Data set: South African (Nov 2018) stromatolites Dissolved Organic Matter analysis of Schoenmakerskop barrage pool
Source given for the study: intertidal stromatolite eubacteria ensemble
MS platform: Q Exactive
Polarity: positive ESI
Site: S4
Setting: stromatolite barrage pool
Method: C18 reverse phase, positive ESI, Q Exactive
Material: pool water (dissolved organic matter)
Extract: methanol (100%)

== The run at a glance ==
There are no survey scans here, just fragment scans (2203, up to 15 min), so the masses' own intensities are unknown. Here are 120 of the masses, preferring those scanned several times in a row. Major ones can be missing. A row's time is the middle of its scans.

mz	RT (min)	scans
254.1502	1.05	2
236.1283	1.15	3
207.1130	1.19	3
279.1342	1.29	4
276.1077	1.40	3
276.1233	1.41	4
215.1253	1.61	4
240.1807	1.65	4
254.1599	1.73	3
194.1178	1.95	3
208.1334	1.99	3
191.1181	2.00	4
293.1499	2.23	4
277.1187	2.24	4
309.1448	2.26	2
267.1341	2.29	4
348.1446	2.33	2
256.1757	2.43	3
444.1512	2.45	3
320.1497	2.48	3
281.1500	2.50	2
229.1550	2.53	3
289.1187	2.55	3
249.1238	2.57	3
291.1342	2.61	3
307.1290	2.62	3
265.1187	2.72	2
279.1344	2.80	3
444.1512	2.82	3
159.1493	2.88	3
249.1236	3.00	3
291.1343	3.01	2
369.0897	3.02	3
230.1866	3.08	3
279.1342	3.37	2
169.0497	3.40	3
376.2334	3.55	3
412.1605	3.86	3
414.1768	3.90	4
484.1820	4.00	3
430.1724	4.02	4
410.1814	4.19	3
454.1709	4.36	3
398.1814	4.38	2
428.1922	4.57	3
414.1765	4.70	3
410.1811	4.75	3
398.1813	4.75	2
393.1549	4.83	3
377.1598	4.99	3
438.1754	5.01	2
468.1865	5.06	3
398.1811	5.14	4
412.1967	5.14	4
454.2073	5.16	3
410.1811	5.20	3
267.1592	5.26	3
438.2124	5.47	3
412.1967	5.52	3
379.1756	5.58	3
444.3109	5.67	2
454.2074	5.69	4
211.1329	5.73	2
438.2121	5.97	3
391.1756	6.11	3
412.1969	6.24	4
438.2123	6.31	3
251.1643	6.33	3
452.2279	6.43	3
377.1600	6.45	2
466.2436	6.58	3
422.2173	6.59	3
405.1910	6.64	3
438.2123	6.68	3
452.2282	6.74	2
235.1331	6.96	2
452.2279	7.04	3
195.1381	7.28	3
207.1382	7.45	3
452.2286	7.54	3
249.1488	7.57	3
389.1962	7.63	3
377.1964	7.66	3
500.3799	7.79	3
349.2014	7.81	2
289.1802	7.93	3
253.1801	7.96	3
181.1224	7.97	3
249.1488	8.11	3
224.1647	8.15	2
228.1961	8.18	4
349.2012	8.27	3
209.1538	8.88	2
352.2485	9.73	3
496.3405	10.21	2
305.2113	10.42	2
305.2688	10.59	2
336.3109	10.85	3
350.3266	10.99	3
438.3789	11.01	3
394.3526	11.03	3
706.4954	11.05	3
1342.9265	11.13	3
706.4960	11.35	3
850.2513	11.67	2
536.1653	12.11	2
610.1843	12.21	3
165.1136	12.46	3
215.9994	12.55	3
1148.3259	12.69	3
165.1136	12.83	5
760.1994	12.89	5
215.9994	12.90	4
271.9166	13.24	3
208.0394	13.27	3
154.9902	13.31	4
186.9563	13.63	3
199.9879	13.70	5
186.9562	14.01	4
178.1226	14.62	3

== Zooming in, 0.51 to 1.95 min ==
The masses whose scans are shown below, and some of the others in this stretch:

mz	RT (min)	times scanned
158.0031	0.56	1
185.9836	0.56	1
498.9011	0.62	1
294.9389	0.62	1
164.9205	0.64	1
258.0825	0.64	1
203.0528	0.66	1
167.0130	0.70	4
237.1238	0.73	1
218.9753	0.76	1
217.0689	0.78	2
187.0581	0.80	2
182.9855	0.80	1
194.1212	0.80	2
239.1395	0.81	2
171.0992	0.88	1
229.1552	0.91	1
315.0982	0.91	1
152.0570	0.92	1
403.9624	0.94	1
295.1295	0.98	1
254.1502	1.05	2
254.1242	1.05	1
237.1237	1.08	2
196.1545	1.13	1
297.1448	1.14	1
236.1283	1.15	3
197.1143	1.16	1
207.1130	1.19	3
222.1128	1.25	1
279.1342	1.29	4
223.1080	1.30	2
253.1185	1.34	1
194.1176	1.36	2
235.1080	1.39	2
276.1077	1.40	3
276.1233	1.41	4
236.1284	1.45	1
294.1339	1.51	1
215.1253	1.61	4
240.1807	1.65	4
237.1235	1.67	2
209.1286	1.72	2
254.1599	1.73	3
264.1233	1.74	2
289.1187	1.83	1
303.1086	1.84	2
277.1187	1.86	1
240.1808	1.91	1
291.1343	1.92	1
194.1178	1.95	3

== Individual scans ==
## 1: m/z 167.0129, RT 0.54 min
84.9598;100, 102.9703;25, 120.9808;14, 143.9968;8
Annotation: Reads as inorganic or metal-containing ion.

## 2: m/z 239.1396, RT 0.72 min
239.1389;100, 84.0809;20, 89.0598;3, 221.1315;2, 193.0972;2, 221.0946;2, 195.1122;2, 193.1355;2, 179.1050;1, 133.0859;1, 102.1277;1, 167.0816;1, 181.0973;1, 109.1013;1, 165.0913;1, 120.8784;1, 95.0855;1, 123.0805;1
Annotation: Best ion formula, uncertain: C12H19N2O3+. This scan alone may not settle the call.
Peaks: 239.1389 precursor; 195.1122 C10H15N2O2+ loss of C2H4O; 193.0972 C10H13N2O2+ loss of C2H6O; 181.0973 C9H13N2O2+ loss of C3H6O; 167.0816 C8H11N2O2+ loss of C4H8O; 165.0913 C10H13O2+ loss of C2H6N2O; 123.0805 C8H11O+; 109.1013 C8H13+; 102.1277 C6H16N+; 95.0855 C7H11+; 84.0809 C5H10N+

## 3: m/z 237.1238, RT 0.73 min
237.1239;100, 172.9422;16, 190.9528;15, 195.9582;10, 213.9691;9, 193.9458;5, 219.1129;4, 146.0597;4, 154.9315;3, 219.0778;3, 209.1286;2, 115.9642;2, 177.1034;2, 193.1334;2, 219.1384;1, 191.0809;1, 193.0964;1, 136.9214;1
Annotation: Best ion formula, uncertain: C12H17N2O3+. The call may need more than this one scan.

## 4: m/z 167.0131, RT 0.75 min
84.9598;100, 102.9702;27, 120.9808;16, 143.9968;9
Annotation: Reads as inorganic or metal-containing ion.

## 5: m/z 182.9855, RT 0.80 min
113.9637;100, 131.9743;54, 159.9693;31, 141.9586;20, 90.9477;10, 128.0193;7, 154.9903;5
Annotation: Likely iron adduct ion: FeC5H7N2O2+. This scan alone may not settle the call.

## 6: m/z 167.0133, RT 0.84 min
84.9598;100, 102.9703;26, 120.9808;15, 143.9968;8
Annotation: Reads as inorganic or metal-containing ion.

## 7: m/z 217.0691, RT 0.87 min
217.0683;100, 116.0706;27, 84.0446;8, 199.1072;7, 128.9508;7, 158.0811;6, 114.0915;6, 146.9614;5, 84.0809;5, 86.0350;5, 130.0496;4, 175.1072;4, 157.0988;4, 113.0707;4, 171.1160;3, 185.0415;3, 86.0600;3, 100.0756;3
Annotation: Fragments with one fitting formula: 113.0707 C5H9N2O+, 86.0600 C4H8NO+, 84.0446 C4H6NO+. Possible markers: 84.0446 (glutamate or glutamine fragment).

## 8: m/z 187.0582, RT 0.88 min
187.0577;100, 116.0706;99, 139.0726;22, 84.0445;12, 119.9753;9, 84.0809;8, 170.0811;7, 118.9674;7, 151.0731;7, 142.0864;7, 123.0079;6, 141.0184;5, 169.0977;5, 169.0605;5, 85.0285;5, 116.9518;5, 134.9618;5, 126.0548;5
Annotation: Best ion formula, uncertain: C6H12NaO5+. This scan alone may not settle the call.

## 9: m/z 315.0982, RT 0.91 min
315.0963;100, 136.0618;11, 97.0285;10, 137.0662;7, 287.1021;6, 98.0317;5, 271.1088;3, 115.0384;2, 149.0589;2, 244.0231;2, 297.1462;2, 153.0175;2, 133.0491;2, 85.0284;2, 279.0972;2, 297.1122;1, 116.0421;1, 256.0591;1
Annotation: Mass differences fit CO to 287.1021, CO2 to 271.1088. Fragments with one fitting formula: 136.0618 C5H6N5+, 97.0285 C5H5O2+, 85.0284 C4H5O2+. Possible markers: 136.0618 (protonated adenine).

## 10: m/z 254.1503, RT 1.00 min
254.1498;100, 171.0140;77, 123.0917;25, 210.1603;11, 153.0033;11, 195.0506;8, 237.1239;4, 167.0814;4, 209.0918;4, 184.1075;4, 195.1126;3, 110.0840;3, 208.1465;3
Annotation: Ion formula C12H20N3O3+; adduct and structure open. This scan alone may not settle the call.

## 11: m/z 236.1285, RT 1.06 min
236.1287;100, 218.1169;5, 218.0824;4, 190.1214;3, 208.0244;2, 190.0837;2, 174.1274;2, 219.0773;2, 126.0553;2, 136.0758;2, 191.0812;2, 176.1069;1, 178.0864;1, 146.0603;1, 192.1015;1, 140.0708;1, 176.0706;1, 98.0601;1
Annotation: Best ion formula, uncertain: C13H18NO3+.
Peaks: 236.1287 precursor; 218.1169 C13H16NO2+ loss of H2O; 192.1015 C11H14NO2+ loss of C2H4O; 178.0864 C10H12NO2+ loss of C3H6O; 176.1069 C11H14NO+ loss of C2H4O2; 176.0706 C10H10NO2+ loss of C3H8O; 174.1274 C12H16N+ loss of CH2O3; 146.0603 C9H8NO+ loss of C4H10O2; 140.0708 C7H10NO2+ loss of C6H8O; 136.0758 C8H10NO+; 126.0553 C6H8NO2+; 98.0601 C5H8NO+

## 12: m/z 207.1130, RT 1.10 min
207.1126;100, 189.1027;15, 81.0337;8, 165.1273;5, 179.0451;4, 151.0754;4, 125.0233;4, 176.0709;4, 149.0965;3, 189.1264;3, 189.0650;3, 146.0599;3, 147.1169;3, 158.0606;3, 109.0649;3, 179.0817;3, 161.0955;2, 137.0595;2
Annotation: Ion formula C11H15N2O2+; adduct and structure open.
Peaks: 207.1126 precursor; 189.1027 C11H13N2O+ loss of H2O; 179.0817 C9H11N2O2+ loss of C2H4; 176.0709 C10H10NO2+ loss of CH5N; 158.0606 C10H8NO+; 151.0754 C9H11O2+ loss of C2H4N2; 149.0965 C10H13O+ loss of CH2N2O; 146.0599 C9H8NO+ loss of C2H7NO; 137.0595 C8H9O2+ loss of C3H6N2; 109.0649 C7H9O+ loss of C4H6N2O; 81.0337 C5H5O+

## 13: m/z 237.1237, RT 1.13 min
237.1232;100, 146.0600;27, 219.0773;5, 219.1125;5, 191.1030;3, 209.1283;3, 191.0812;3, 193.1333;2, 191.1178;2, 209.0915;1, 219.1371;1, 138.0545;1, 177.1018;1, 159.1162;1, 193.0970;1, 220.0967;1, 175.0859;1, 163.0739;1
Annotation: Ion formula C12H17N2O3+; adduct and structure open.
Peaks: 237.1232 precursor; 220.0967 C12H14NO3+ loss of NH3; 219.1125 C12H15N2O2+ loss of H2O; 209.1283 C11H17N2O2+ loss of CO; 209.0915 C10H13N2O3+ loss of C2H4; 193.1333 C11H17N2O+ loss of CO2; 193.0970 C10H13N2O2+ loss of C2H4O; 191.1178 C11H15N2O+ loss of CH2O2; 191.0812 C10H11N2O2+ loss of C2H6O; 177.1018 C10H13N2O+ loss of C2H4O2; 175.0859 C10H11N2O+ loss of C2H6O2; 146.0600 C9H8NO+ loss of C3H9NO2; 138.0545 C7H8NO2+ loss of C5H9NO

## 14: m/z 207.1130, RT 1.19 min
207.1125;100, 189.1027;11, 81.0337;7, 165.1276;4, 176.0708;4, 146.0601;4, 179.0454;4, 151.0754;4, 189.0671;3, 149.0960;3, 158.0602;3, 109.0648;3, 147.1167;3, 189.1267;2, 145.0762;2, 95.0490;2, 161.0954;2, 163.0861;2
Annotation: Ion formula C11H15N2O2+; adduct and structure open.
Peaks: 207.1125 precursor; 189.1027 C11H13N2O+ loss of H2O; 176.0708 C10H10NO2+ loss of CH5N; 163.0861 C9H11N2O+ loss of C2H4O; 158.0602 C10H8NO+; 151.0754 C9H11O2+ loss of C2H4N2; 149.0960 C10H13O+ loss of CH2N2O; 146.0601 C9H8NO+ loss of C2H7NO; 145.0762 C9H9N2+ loss of C2H6O2; 109.0648 C7H9O+ loss of C4H6N2O; 95.0490 C6H7O+; 81.0337 C5H5O+

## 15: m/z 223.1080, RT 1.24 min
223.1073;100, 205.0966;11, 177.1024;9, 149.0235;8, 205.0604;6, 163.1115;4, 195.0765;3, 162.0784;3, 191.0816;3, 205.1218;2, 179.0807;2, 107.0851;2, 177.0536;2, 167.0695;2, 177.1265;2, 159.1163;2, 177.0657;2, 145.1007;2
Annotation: Ion C11H15N2O3+, likely [M+H]+ of C11H14N2O3; structure open.
Peaks: 223.1073 precursor; 205.0966 C11H13N2O2+ loss of H2O; 195.0765 C9H11N2O3+ loss of C2H4; 191.0816 C10H11N2O2+ loss of CH4O; 179.0807 C9H11N2O2+ loss of C2H4O; 177.1024 C10H13N2O+ loss of CH2O2; 177.0657 C9H9N2O2+ loss of C2H6O; 167.0695 C9H11O3+ loss of C2H4N2; 162.0784 C9H10N2O+•; 149.0235 C8H5O3+ loss of C3H10N2; 107.0851 C8H11+
Ranked candidates for C11H14N2O3 [M+H]+: Glycyl-phenylalanine, NCC(=O)NC(Cc1ccccc1)C(=O)O (0.14); not listed (0.86)

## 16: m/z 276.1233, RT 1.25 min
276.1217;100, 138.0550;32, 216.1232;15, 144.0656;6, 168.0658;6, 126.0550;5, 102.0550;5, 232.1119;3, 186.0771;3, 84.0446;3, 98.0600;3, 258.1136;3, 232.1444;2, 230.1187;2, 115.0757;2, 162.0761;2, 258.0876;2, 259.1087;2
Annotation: Ion formula C15H18NO4+; adduct and structure open.
Peaks: 276.1217 precursor; 186.0771 C8H12NO4+ loss of C7H6; 168.0658 C8H10NO3+; 162.0761 C6H12NO4+; 144.0656 C6H10NO3+; 138.0550 C7H8NO2+; 126.0550 C6H8NO2+; 115.0757 C6H11O2+; 102.0550 C4H8NO2+; 98.0600 C5H8NO+; 84.0446 C4H6NO+

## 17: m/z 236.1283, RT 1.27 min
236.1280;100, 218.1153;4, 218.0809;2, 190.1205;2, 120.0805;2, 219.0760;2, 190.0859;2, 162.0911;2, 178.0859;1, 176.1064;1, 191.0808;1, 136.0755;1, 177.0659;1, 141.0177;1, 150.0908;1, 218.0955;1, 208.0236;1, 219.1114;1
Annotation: Ion formula C13H18NO3+; adduct and structure open.

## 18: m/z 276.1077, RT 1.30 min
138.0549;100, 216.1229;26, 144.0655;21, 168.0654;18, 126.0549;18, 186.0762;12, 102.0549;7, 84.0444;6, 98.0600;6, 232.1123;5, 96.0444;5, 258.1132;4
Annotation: Likely N-Acetylmuramic Acid, CC(=O)NC1C(O)OC(CO)C(O)C1OC(C)C(=O)O (C11H19NO8, [M+H-H2O]+). Class: Organooxygen compounds.
Peaks: 186.0762 C8H12NO4+ loss of C3H6O3; 168.0654 C8H10NO3+; 144.0655 C6H10NO3+; 138.0549 C7H8NO2+; 126.0549 C6H8NO2+; 102.0549 C4H8NO2+; 98.0600 C5H8NO+; 96.0444 C5H6NO+; 84.0444 C4H6NO+
Ranked candidates: N-Acetylmuramic Acid, CC(=O)NC1C(O)OC(CO)C(O)C1OC(C)C(=O)O as [M+H-H2O]+ (0.74); CC(O)=NC1C2OCC(O2)C(O)C1OC(C)C(=O)O as [M+H]+ (0.13); not listed (0.13)

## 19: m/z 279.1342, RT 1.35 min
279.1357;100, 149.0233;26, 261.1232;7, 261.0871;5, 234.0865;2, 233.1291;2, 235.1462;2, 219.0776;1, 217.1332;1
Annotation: Formula candidates: C14H19N2O4+, score 0.92. Top candidate: [M+H]+ of C14H18N2O4. Under C14H19N2O4+: fragments: 261.1232 C14H17N2O3+, 233.1291 C13H17N2O2+, 217.1332 C13H17N2O+, 149.0233 C8H5O3+. Mass differences fit H2O to 261.1232.

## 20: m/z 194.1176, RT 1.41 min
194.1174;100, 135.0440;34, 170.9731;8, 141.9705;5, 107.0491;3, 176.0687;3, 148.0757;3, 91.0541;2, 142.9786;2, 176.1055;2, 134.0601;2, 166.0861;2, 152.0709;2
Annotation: Ion formula C11H16NO2+; adduct and structure open.
Peaks: 194.1174 precursor; 166.0861 C9H12NO2+ loss of C2H4; 152.0709 C8H10NO2+ loss of C3H6; 148.0757 C9H10NO+ loss of C2H6O; 135.0440 C8H7O2+ loss of C3H9N; 134.0601 C8H8NO+ loss of C3H8O; 107.0491 C7H7O+ loss of C4H9NO; 91.0541 C7H7+

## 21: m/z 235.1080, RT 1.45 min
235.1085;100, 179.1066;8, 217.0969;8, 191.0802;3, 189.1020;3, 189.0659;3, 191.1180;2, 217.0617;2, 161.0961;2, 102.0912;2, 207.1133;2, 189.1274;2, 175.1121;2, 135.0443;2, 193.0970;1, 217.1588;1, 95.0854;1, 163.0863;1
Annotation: Ion formula C12H15N2O3+; adduct and structure open.
Peaks: 235.1085 precursor; 217.0969 C12H13N2O2+ loss of H2O; 207.1133 C11H15N2O2+ loss of CO; 193.0970 C10H13N2O2+ loss of C2H2O; 191.1180 C11H15N2O+ loss of CO2; 189.1020 C11H13N2O+ loss of CH2O2; 189.0659 C10H9N2O2+ loss of C2H6O; 179.1066 C11H15O2+ loss of CN2O; 163.0863 C9H11N2O+ loss of C3H4O2; 161.0961 C11H13O+ loss of CH2N2O2; 135.0443 C8H7O2+; 95.0854 C7H11+

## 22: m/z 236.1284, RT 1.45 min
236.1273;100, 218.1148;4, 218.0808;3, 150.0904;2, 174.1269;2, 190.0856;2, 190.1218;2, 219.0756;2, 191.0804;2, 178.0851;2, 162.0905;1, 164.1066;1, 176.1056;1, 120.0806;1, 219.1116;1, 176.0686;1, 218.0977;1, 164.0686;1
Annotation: Ion formula C13H18NO3+; adduct and structure open.

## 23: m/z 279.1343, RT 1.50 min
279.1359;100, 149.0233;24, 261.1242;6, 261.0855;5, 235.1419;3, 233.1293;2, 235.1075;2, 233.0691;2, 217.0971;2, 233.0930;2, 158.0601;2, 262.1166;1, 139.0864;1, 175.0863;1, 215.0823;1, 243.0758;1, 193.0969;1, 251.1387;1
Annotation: Formula candidates: C14H19N2O4+, score 0.88. Top candidate: [M+H]+ of C14H18N2O4. Under C14H19N2O4+: peaks explained: 261.1242 C14H17N2O3+, 251.1387 C13H19N2O3+, 235.1075 C12H15N2O3+, 233.1293 C13H17N2O2+, 233.0930 C12H13N2O3+, 217.0971 C12H13N2O2+, 215.0823 C12H11N2O2+, 193.0969 C10H13N2O2+, 175.0863 C10H11N2O+, 158.0601 C10H8NO+, 149.0233 C8H5O3+, 139.0864 C7H11N2O+. Mass differences fit H2O to 261.1242.

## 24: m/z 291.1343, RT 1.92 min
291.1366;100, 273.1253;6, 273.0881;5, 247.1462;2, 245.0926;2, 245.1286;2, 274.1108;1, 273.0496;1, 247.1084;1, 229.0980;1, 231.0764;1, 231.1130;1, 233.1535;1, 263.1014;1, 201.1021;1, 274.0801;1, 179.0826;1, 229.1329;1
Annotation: Mass differences fit CH2O2 to 245.1286, C2H6O to 245.0926, C2H4O2 to 231.1130.

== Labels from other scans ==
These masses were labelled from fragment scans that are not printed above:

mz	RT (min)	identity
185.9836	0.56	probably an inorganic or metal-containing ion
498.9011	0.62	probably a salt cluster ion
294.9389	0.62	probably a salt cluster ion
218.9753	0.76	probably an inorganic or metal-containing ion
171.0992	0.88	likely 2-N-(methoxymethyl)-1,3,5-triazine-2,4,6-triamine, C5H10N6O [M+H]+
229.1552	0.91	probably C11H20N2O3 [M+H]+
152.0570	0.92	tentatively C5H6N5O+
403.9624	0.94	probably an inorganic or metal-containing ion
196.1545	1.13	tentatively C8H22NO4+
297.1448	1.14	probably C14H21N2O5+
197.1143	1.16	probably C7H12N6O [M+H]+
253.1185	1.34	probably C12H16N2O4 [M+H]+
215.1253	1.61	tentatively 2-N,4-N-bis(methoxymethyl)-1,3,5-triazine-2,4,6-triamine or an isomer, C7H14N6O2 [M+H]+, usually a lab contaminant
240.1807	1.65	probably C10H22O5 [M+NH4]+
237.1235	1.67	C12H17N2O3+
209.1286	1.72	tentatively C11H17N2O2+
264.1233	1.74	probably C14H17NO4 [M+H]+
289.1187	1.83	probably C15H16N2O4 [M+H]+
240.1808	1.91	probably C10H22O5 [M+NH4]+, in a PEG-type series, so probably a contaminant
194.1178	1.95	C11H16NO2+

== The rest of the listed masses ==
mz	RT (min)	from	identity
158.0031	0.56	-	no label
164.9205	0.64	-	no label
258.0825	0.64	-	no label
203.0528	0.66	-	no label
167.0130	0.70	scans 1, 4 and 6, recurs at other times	probably an inorganic or metal-containing ion (perhaps background, or a peak's tail)
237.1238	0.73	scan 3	tentatively C12H17N2O3+
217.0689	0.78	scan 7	no label
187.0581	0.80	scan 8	tentatively C6H12NaO5+
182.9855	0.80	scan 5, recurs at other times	probably an iron adduct ion (perhaps background, or a peak's tail)
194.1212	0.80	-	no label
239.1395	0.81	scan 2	tentatively C12H19N2O3+
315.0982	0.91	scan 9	no label
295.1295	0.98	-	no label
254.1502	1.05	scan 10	probably C12H20N3O3+
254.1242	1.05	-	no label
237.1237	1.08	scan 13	C12H17N2O3+
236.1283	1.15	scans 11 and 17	tentatively C13H18NO3+
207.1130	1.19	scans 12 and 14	C11H15N2O2+
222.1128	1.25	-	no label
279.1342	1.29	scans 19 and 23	no label
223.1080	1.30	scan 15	probably C11H14N2O3 [M+H]+
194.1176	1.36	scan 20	C11H16NO2+
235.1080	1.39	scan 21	C12H15N2O3+
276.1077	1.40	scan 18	likely N-Acetylmuramic Acid, C11H19NO8 [M+H-H2O]+
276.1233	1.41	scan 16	C15H18NO4+
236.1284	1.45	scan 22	probably C13H18NO3+
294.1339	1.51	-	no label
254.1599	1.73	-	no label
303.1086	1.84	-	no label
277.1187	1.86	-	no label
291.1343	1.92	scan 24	no label